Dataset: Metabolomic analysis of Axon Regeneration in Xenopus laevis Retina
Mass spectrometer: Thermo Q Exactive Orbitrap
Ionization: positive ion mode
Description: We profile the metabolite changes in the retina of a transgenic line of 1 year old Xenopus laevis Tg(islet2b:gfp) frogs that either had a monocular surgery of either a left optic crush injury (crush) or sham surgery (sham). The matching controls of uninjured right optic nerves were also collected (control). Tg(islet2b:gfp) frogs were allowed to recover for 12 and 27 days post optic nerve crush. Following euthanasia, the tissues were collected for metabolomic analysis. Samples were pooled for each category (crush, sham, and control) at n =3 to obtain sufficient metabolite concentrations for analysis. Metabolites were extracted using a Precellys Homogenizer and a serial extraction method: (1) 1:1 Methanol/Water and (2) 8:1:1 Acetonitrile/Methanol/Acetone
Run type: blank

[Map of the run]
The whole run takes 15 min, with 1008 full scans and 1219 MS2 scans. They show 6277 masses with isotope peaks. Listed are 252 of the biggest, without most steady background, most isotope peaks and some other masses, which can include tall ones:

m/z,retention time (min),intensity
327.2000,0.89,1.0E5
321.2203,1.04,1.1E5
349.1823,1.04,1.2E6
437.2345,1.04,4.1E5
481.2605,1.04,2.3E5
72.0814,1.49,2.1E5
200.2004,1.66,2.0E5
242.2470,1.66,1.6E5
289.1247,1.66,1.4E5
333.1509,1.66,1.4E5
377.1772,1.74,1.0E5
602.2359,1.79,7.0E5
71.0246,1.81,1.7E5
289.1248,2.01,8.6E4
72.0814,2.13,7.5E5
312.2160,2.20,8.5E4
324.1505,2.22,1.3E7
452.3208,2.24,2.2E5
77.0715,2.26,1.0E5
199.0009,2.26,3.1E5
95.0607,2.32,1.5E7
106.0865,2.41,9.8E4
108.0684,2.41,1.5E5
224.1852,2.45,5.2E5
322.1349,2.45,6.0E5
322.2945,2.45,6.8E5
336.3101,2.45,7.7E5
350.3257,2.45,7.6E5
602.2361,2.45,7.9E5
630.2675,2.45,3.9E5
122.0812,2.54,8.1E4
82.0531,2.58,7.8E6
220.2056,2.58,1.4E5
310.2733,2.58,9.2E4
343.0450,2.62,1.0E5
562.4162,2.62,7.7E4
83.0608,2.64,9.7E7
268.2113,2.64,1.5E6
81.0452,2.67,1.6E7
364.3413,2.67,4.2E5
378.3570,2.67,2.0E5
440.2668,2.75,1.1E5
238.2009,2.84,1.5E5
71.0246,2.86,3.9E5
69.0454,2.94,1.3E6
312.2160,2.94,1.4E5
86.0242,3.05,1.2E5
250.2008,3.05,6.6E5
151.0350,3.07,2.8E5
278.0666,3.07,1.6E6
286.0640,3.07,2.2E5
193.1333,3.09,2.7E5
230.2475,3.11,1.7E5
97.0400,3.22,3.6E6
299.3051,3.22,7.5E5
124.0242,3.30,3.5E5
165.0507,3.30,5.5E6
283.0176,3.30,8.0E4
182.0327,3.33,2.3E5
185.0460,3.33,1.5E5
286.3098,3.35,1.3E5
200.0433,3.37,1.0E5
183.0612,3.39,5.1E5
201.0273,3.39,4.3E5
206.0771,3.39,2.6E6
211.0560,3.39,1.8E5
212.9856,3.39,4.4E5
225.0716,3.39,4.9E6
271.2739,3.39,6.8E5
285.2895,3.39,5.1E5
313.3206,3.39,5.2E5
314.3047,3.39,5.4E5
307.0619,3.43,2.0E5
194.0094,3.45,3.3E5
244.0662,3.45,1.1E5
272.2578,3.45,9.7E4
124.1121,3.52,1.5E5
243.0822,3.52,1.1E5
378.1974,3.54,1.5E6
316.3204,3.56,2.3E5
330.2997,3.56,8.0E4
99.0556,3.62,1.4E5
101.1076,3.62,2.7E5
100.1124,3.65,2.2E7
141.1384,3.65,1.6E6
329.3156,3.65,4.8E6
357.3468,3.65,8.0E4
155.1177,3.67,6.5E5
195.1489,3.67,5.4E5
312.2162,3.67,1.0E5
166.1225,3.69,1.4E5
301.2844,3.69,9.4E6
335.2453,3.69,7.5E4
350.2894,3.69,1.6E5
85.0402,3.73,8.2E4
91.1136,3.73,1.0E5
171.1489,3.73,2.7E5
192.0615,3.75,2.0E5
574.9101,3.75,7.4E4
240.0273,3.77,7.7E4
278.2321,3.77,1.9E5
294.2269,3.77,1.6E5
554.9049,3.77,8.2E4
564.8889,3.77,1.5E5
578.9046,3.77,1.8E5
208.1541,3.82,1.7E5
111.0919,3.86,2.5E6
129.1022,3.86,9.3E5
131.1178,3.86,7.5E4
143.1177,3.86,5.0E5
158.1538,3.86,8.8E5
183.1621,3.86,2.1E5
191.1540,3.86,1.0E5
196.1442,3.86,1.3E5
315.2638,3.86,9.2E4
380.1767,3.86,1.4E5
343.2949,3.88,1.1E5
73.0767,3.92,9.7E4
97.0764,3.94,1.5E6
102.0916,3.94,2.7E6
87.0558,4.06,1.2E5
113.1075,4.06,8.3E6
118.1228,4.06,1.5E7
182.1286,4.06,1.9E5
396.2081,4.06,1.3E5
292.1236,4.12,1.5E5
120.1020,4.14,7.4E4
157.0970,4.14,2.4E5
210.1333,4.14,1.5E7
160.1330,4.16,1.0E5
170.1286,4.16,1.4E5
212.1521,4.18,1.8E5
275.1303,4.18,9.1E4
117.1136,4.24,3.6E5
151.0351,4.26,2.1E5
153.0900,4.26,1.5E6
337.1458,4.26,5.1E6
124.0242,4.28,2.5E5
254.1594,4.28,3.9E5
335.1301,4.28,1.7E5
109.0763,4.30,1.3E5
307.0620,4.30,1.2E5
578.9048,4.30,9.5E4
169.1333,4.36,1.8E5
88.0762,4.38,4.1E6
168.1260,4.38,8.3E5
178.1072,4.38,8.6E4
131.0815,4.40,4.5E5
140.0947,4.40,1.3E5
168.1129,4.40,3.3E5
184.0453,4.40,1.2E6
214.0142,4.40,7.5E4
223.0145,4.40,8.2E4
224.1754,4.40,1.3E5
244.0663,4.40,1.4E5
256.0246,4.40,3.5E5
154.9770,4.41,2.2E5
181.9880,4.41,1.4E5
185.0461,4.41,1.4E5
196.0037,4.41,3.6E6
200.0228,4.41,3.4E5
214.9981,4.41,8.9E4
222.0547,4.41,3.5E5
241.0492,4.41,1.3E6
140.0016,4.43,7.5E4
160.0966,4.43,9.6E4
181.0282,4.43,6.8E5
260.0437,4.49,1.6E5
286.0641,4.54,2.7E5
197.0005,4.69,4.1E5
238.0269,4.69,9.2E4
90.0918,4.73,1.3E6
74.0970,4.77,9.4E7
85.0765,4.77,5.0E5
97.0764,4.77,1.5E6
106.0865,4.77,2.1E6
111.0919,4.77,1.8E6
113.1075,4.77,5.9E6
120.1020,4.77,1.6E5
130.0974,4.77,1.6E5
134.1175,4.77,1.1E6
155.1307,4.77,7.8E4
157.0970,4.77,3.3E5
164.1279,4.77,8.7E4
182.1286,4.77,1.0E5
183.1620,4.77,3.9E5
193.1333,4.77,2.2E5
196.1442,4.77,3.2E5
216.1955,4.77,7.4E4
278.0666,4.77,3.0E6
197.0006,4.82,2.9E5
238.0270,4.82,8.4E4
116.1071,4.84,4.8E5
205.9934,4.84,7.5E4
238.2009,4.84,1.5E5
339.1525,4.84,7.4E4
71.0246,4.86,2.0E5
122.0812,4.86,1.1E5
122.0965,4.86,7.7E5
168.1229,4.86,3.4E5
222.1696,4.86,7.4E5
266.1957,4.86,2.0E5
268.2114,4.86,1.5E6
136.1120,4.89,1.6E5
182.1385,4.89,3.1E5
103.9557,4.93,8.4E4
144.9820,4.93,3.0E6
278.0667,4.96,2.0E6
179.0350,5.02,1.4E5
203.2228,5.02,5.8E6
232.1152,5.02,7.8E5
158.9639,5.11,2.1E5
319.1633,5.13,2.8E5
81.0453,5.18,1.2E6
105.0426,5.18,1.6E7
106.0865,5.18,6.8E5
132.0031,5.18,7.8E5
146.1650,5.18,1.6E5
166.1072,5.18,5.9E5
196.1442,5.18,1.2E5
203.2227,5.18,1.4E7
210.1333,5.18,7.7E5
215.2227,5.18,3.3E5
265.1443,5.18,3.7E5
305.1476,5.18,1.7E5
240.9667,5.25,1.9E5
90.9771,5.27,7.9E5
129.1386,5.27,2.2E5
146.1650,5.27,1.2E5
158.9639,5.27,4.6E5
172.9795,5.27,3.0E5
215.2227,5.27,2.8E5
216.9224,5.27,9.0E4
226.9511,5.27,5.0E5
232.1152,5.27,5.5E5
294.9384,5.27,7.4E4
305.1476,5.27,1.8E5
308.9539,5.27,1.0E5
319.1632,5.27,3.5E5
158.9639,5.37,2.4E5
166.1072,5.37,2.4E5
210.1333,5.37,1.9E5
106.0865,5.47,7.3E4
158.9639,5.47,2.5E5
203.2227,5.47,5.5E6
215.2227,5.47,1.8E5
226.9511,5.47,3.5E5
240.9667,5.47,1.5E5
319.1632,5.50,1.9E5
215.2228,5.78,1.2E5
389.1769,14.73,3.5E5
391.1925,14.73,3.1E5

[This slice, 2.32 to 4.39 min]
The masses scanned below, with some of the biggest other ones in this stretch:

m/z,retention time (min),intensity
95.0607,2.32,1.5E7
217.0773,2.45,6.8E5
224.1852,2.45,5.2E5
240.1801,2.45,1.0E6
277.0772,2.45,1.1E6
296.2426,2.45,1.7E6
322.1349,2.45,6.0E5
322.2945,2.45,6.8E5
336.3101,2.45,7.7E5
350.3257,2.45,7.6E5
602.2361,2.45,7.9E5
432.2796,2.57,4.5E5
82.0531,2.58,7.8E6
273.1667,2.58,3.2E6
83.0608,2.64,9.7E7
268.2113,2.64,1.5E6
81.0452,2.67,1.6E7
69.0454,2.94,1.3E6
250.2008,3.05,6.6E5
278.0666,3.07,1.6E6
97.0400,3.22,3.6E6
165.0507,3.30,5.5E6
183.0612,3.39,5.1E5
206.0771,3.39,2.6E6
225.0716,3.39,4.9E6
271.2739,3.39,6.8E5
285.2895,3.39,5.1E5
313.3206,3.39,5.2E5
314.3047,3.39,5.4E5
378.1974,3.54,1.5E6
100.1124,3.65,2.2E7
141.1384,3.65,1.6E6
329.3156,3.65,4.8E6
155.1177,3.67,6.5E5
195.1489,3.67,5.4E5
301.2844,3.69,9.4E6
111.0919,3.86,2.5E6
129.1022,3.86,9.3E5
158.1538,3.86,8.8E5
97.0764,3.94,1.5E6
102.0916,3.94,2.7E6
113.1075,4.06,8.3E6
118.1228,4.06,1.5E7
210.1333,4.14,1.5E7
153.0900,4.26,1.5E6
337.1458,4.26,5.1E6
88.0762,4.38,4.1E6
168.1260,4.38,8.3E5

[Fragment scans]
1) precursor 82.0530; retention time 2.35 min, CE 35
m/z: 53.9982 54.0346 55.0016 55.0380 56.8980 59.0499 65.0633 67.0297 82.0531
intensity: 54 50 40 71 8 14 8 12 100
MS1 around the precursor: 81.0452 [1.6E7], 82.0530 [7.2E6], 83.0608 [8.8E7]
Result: Small ions: 67.0297 C3H3N2+, 54.0346 C3H4N+. No formula scored well. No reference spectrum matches.

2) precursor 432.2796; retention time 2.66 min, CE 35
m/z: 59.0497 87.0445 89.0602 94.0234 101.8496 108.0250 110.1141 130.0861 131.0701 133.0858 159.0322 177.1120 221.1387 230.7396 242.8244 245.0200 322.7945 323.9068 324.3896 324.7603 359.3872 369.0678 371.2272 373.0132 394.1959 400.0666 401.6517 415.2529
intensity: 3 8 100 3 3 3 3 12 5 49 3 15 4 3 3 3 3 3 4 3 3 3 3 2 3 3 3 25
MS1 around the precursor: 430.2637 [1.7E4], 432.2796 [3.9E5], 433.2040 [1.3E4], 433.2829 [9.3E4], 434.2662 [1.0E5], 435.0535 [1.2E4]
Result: Likely Nonaethylene glycol, OCCOCCOCCOCCOCCOCCOCCOCCOCCO (C18H38O10, [M+NH4]+). (p = 0.85). Likely class: Organooxygen compounds.
Fragment ions:
415.2529 = C18H39O10+ (loss of NH3)
177.1120 = C8H17O4+ (piece *CCOCCOCCOCCO)
133.0858 = C6H13O3+ (piece *CCOCCOCCO)
131.0701 = C6H11O3+
89.0602 = C4H9O2+ (piece *CCOCCO)
87.0445 = C4H7O2+
Possible structures for C18H38O10 [M+NH4]+ (probability):
Nonaethylene glycol, OCCOCCOCCOCCOCCOCCOCCOCCOCCO (0.85)
not listed (0.15)

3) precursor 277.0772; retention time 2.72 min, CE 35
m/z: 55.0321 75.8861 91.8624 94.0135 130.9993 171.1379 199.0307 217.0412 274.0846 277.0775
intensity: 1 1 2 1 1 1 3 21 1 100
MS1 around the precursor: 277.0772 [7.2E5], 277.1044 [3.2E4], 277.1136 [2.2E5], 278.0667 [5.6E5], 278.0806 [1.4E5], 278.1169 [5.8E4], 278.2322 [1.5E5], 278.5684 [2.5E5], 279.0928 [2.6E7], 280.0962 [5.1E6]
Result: Ion formula probably C18H14OP+. Another ion of the same compound would help confirm this.

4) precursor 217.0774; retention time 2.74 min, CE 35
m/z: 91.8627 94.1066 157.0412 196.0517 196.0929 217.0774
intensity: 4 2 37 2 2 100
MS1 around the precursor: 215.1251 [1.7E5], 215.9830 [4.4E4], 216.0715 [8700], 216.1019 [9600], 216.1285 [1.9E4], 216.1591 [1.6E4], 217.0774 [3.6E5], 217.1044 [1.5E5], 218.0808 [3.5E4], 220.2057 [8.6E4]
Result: Ion formula probably C13H14OP+. A better scan would help confirm this.

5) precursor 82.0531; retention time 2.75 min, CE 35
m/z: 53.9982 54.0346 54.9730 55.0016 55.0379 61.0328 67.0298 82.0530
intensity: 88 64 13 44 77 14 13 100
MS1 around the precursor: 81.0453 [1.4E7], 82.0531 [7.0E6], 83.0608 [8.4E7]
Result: Small ions: 67.0298 C3H3N2+, 54.0346 C3H4N+. No formula scored well. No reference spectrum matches.

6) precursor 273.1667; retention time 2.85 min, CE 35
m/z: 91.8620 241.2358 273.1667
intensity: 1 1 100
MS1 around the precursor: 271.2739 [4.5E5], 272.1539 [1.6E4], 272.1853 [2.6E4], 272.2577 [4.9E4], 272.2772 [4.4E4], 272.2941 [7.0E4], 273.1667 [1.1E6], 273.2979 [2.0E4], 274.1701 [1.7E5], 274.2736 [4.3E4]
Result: Ion formula probably C12H26NaO5+. Another ion of the same compound would help confirm this.

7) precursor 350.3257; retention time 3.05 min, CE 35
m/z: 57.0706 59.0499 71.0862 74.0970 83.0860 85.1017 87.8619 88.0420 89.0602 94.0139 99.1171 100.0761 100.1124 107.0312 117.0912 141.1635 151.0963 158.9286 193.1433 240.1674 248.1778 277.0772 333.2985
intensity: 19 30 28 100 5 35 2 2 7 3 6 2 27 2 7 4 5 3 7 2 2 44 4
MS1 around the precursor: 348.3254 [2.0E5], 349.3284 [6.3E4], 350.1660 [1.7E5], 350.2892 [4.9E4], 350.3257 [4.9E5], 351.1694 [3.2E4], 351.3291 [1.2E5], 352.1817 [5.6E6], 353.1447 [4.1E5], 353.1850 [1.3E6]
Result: Ion formula probably C19H44NO4+. (p = 0.81).
Fragment ions:
333.2985 = C19H41O4+ (loss of NH3)
193.1433 = C9H21O4+
151.0963 = C6H15O4+
141.1635 = C10H21+
117.0912 = C6H13O2+
99.1171 = C7H15+
85.1017 = C6H13+
83.0860 = C6H11+
71.0862 = C5H11+
59.0499 = C3H7O+
57.0706 = C4H9+

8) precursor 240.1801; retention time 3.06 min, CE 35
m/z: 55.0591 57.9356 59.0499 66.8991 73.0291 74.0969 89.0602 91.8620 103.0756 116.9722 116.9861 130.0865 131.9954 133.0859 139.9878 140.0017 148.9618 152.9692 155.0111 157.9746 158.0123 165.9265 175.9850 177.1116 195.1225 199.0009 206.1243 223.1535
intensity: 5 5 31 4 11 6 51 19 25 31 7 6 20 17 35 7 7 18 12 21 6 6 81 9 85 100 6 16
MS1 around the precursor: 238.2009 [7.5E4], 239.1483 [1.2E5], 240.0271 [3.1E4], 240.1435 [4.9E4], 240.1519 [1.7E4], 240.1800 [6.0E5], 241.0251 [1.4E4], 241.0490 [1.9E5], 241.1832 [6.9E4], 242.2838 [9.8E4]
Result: Likely formula C10H22O5 ([M+NH4]+, ion C10H26NO5+). Much of the strong signal is not assigned to this ion.

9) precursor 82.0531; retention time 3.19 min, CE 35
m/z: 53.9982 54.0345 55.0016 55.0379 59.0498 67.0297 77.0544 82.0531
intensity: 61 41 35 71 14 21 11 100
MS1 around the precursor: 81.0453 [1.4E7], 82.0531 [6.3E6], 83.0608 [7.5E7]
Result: Small ions: 67.0297 C3H3N2+, 54.0345 C3H4N+. No formula scored well. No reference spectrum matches.

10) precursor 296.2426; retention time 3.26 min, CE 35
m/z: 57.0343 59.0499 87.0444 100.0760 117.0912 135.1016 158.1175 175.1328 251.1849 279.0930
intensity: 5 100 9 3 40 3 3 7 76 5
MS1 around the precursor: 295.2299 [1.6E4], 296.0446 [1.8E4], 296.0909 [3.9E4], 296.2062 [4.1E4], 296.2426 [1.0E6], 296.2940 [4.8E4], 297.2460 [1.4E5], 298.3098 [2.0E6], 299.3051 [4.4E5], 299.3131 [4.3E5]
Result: Ion formula probably C14H34NO5+. (p = 0.71).
Fragment ions:
251.1849 = C12H27O5+ (loss of C2H7N)
117.0912 = C6H13O2+
87.0444 = C4H7O2+
59.0499 = C3H7O+
57.0343 = C3H5O+
Possible structures for C14H30O5 [M+NH4]+ (probability):
CCOCC(C)OCC(C)OCC(C)OCC(C)O (0.27)
2-[2-[2-(2-ethoxypropoxy)propoxy]propoxy]propan-1-ol, CCOC(C)COC(C)COC(C)COC(C)CO (0.08)
CCOCCCOCCCOCCCOCCCO (in silico) (0.03)
not listed (0.62)

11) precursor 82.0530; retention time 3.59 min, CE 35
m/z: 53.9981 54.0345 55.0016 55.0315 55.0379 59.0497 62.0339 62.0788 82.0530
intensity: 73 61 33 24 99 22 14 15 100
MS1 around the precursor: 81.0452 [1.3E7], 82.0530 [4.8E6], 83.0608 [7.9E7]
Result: Small ions: 54.0345 C3H4N+. No formula scored well. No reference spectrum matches.

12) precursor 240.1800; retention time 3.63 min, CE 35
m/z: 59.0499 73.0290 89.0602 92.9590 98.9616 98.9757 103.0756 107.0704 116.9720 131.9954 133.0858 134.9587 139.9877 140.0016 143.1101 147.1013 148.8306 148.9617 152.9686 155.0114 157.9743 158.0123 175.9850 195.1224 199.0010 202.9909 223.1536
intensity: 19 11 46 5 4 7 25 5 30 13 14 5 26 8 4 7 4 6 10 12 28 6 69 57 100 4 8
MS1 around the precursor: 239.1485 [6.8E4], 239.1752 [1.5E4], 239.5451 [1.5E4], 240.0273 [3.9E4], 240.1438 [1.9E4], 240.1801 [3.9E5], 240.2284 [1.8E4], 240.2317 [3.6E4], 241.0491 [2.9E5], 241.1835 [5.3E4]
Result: Likely formula C10H22O5 ([M+NH4]+, ion C10H26NO5+). Much of the strong signal is not assigned to this ion.

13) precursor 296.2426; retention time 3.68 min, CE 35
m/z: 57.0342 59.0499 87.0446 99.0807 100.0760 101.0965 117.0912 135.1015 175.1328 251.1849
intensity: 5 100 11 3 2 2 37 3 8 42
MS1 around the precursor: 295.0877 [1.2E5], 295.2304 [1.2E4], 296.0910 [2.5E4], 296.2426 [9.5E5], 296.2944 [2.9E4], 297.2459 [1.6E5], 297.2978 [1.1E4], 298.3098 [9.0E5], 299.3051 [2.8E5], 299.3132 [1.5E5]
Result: Ion formula probably C14H34NO5+. (p = 0.71).
Fragment ions:
251.1849 = C12H27O5+ (loss of C2H7N)
117.0912 = C6H13O2+
87.0446 = C4H7O2+
59.0499 = C3H7O+
57.0342 = C3H5O+
Possible structures for C14H30O5 [M+NH4]+ (probability):
CCOCC(C)OCC(C)OCC(C)OCC(C)O (0.27)
2-[2-[2-(2-ethoxypropoxy)propoxy]propoxy]propan-1-ol, CCOC(C)COC(C)COC(C)COC(C)CO (0.08)
CCOCCCOCCCOCCCOCCCO (in silico) (0.03)
not listed (0.62)

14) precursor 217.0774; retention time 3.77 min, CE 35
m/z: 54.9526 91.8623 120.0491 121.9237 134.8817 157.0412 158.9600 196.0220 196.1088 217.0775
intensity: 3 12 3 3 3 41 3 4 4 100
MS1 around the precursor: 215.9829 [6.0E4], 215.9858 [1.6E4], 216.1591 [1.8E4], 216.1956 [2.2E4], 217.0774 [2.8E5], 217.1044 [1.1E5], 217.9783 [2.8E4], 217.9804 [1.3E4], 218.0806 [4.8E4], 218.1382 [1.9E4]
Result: Ion formula probably C13H14OP+. A better scan would help confirm this.

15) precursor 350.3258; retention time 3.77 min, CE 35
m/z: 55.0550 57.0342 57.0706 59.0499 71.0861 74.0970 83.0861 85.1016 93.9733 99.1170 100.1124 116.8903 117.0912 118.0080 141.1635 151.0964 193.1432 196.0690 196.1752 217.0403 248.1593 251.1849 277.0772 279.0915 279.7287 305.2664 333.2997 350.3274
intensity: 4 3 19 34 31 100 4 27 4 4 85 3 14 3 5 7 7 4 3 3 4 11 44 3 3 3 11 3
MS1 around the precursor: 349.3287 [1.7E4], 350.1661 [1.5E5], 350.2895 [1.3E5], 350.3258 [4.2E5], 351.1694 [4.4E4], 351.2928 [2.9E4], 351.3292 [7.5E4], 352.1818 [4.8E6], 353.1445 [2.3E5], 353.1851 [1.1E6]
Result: Ion formula probably C19H44NO4+. (p = 0.81).
Fragment ions:
350.3274 = precursor
333.2997 = C19H41O4+ (loss of NH3)
193.1432 = C9H21O4+
151.0964 = C6H15O4+
141.1635 = C10H21+
117.0912 = C6H13O2+
85.1016 = C6H13+
83.0861 = C6H11+
71.0861 = C5H11+
59.0499 = C3H7O+
57.0706 = C4H9+

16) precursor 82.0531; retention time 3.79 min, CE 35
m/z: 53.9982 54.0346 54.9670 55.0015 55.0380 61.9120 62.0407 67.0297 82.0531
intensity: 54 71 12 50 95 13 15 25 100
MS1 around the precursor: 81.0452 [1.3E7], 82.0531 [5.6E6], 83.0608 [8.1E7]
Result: Small ions: 67.0297 C3H3N2+, 54.0346 C3H4N+. No formula scored well. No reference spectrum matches.

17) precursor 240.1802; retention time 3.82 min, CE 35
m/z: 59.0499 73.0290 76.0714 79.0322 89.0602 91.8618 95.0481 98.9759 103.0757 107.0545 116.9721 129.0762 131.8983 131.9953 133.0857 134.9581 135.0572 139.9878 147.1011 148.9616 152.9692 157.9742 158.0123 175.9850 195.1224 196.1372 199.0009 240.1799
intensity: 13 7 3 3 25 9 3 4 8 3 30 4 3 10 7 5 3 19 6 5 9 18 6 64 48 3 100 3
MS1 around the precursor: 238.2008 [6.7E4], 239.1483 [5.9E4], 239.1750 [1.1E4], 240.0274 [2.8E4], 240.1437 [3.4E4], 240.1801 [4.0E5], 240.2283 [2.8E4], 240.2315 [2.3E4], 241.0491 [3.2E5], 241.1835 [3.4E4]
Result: Likely formula C10H22O5 ([M+NH4]+, ion C10H26NO5+). Much of the strong signal is not assigned to this ion.

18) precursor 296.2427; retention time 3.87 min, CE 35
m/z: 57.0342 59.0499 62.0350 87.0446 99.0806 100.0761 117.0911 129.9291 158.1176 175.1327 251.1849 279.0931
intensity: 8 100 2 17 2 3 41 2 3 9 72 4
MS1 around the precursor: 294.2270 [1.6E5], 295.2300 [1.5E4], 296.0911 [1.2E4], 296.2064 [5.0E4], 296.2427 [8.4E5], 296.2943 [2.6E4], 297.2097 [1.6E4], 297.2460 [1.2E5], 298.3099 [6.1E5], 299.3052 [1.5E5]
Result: Ion formula probably C14H34NO5+. (p = 0.71).
Fragment ions:
251.1849 = C12H27O5+ (loss of C2H7N)
117.0911 = C6H13O2+
87.0446 = C4H7O2+
59.0499 = C3H7O+
57.0342 = C3H5O+
Possible structures for C14H30O5 [M+NH4]+ (probability):
CCOCC(C)OCC(C)OCC(C)OCC(C)O (0.27)
2-[2-[2-(2-ethoxypropoxy)propoxy]propoxy]propan-1-ol, CCOC(C)COC(C)COC(C)COC(C)CO (0.08)
CCOCCCOCCCOCCCOCCCO (in silico) (0.03)
not listed (0.62)

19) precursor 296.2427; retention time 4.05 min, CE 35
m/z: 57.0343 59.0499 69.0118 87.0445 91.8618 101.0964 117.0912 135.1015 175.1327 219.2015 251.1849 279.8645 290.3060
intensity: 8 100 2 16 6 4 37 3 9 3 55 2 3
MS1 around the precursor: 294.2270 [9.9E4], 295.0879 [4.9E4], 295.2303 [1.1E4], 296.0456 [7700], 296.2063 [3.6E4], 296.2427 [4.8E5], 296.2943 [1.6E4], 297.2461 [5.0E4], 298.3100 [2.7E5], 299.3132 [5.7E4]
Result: Ion formula probably C14H34NO5+. (p = 0.71).
Fragment ions:
251.1849 = C12H27O5+ (loss of C2H7N)
117.0912 = C6H13O2+
101.0964 = C6H13O+
87.0445 = C4H7O2+
59.0499 = C3H7O+
57.0343 = C3H5O+
Possible structures for C14H30O5 [M+NH4]+ (probability):
CCOCC(C)OCC(C)OCC(C)OCC(C)O (0.27)
2-[2-[2-(2-ethoxypropoxy)propoxy]propoxy]propan-1-ol, CCOC(C)COC(C)COC(C)COC(C)CO (0.08)
CCOCCCOCCCOCCCOCCCO (in silico) (0.03)
not listed (0.62)

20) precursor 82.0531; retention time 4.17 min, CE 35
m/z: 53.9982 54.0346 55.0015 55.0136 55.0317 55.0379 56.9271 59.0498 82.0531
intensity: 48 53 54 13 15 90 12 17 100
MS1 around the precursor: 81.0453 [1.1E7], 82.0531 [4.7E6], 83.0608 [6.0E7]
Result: Small ions: 54.0346 C3H4N+. No formula scored well. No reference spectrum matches.

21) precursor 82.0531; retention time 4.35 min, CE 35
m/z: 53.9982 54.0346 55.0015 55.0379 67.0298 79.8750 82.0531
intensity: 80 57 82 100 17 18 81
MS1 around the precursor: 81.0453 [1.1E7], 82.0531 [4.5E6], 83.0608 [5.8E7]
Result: Small ions: 67.0298 C3H3N2+, 54.0346 C3H4N+. No formula scored well. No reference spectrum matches.

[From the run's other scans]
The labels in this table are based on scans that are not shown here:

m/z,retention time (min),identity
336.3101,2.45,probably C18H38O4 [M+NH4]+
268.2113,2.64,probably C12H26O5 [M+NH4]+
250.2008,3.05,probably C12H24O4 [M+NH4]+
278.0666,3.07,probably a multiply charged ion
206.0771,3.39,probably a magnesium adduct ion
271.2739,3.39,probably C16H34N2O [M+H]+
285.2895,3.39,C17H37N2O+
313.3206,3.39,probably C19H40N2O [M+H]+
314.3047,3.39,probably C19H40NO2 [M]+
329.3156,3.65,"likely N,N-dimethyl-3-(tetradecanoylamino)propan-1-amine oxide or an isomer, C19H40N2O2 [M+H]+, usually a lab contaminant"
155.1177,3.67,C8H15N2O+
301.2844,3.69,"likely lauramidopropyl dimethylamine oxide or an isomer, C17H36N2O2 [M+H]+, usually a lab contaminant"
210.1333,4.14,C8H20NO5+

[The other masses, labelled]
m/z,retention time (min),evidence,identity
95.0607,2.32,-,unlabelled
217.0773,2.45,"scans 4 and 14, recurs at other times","tentatively C13H14OP+ (perhaps background, or a peak's tail)"
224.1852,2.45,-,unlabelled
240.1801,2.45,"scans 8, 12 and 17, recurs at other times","probably C10H22O5 [M+NH4]+ (the spectrum may be mixed) (perhaps background, or a peak's tail)"
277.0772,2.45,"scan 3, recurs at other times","tentatively C18H14OP+ (perhaps background, or a peak's tail)"
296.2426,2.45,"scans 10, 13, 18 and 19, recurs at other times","tentatively C14H34NO5+ (perhaps background, or a peak's tail)"
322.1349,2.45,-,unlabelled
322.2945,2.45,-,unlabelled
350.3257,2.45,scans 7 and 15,tentatively C19H44NO4+
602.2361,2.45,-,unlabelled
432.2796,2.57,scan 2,"likely Nonaethylene glycol, C18H38O10 [M+NH4]+, usually a lab contaminant"
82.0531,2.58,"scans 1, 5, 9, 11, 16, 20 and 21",unlabelled
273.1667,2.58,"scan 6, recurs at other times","tentatively C12H26NaO5+ (perhaps background, or a peak's tail)"
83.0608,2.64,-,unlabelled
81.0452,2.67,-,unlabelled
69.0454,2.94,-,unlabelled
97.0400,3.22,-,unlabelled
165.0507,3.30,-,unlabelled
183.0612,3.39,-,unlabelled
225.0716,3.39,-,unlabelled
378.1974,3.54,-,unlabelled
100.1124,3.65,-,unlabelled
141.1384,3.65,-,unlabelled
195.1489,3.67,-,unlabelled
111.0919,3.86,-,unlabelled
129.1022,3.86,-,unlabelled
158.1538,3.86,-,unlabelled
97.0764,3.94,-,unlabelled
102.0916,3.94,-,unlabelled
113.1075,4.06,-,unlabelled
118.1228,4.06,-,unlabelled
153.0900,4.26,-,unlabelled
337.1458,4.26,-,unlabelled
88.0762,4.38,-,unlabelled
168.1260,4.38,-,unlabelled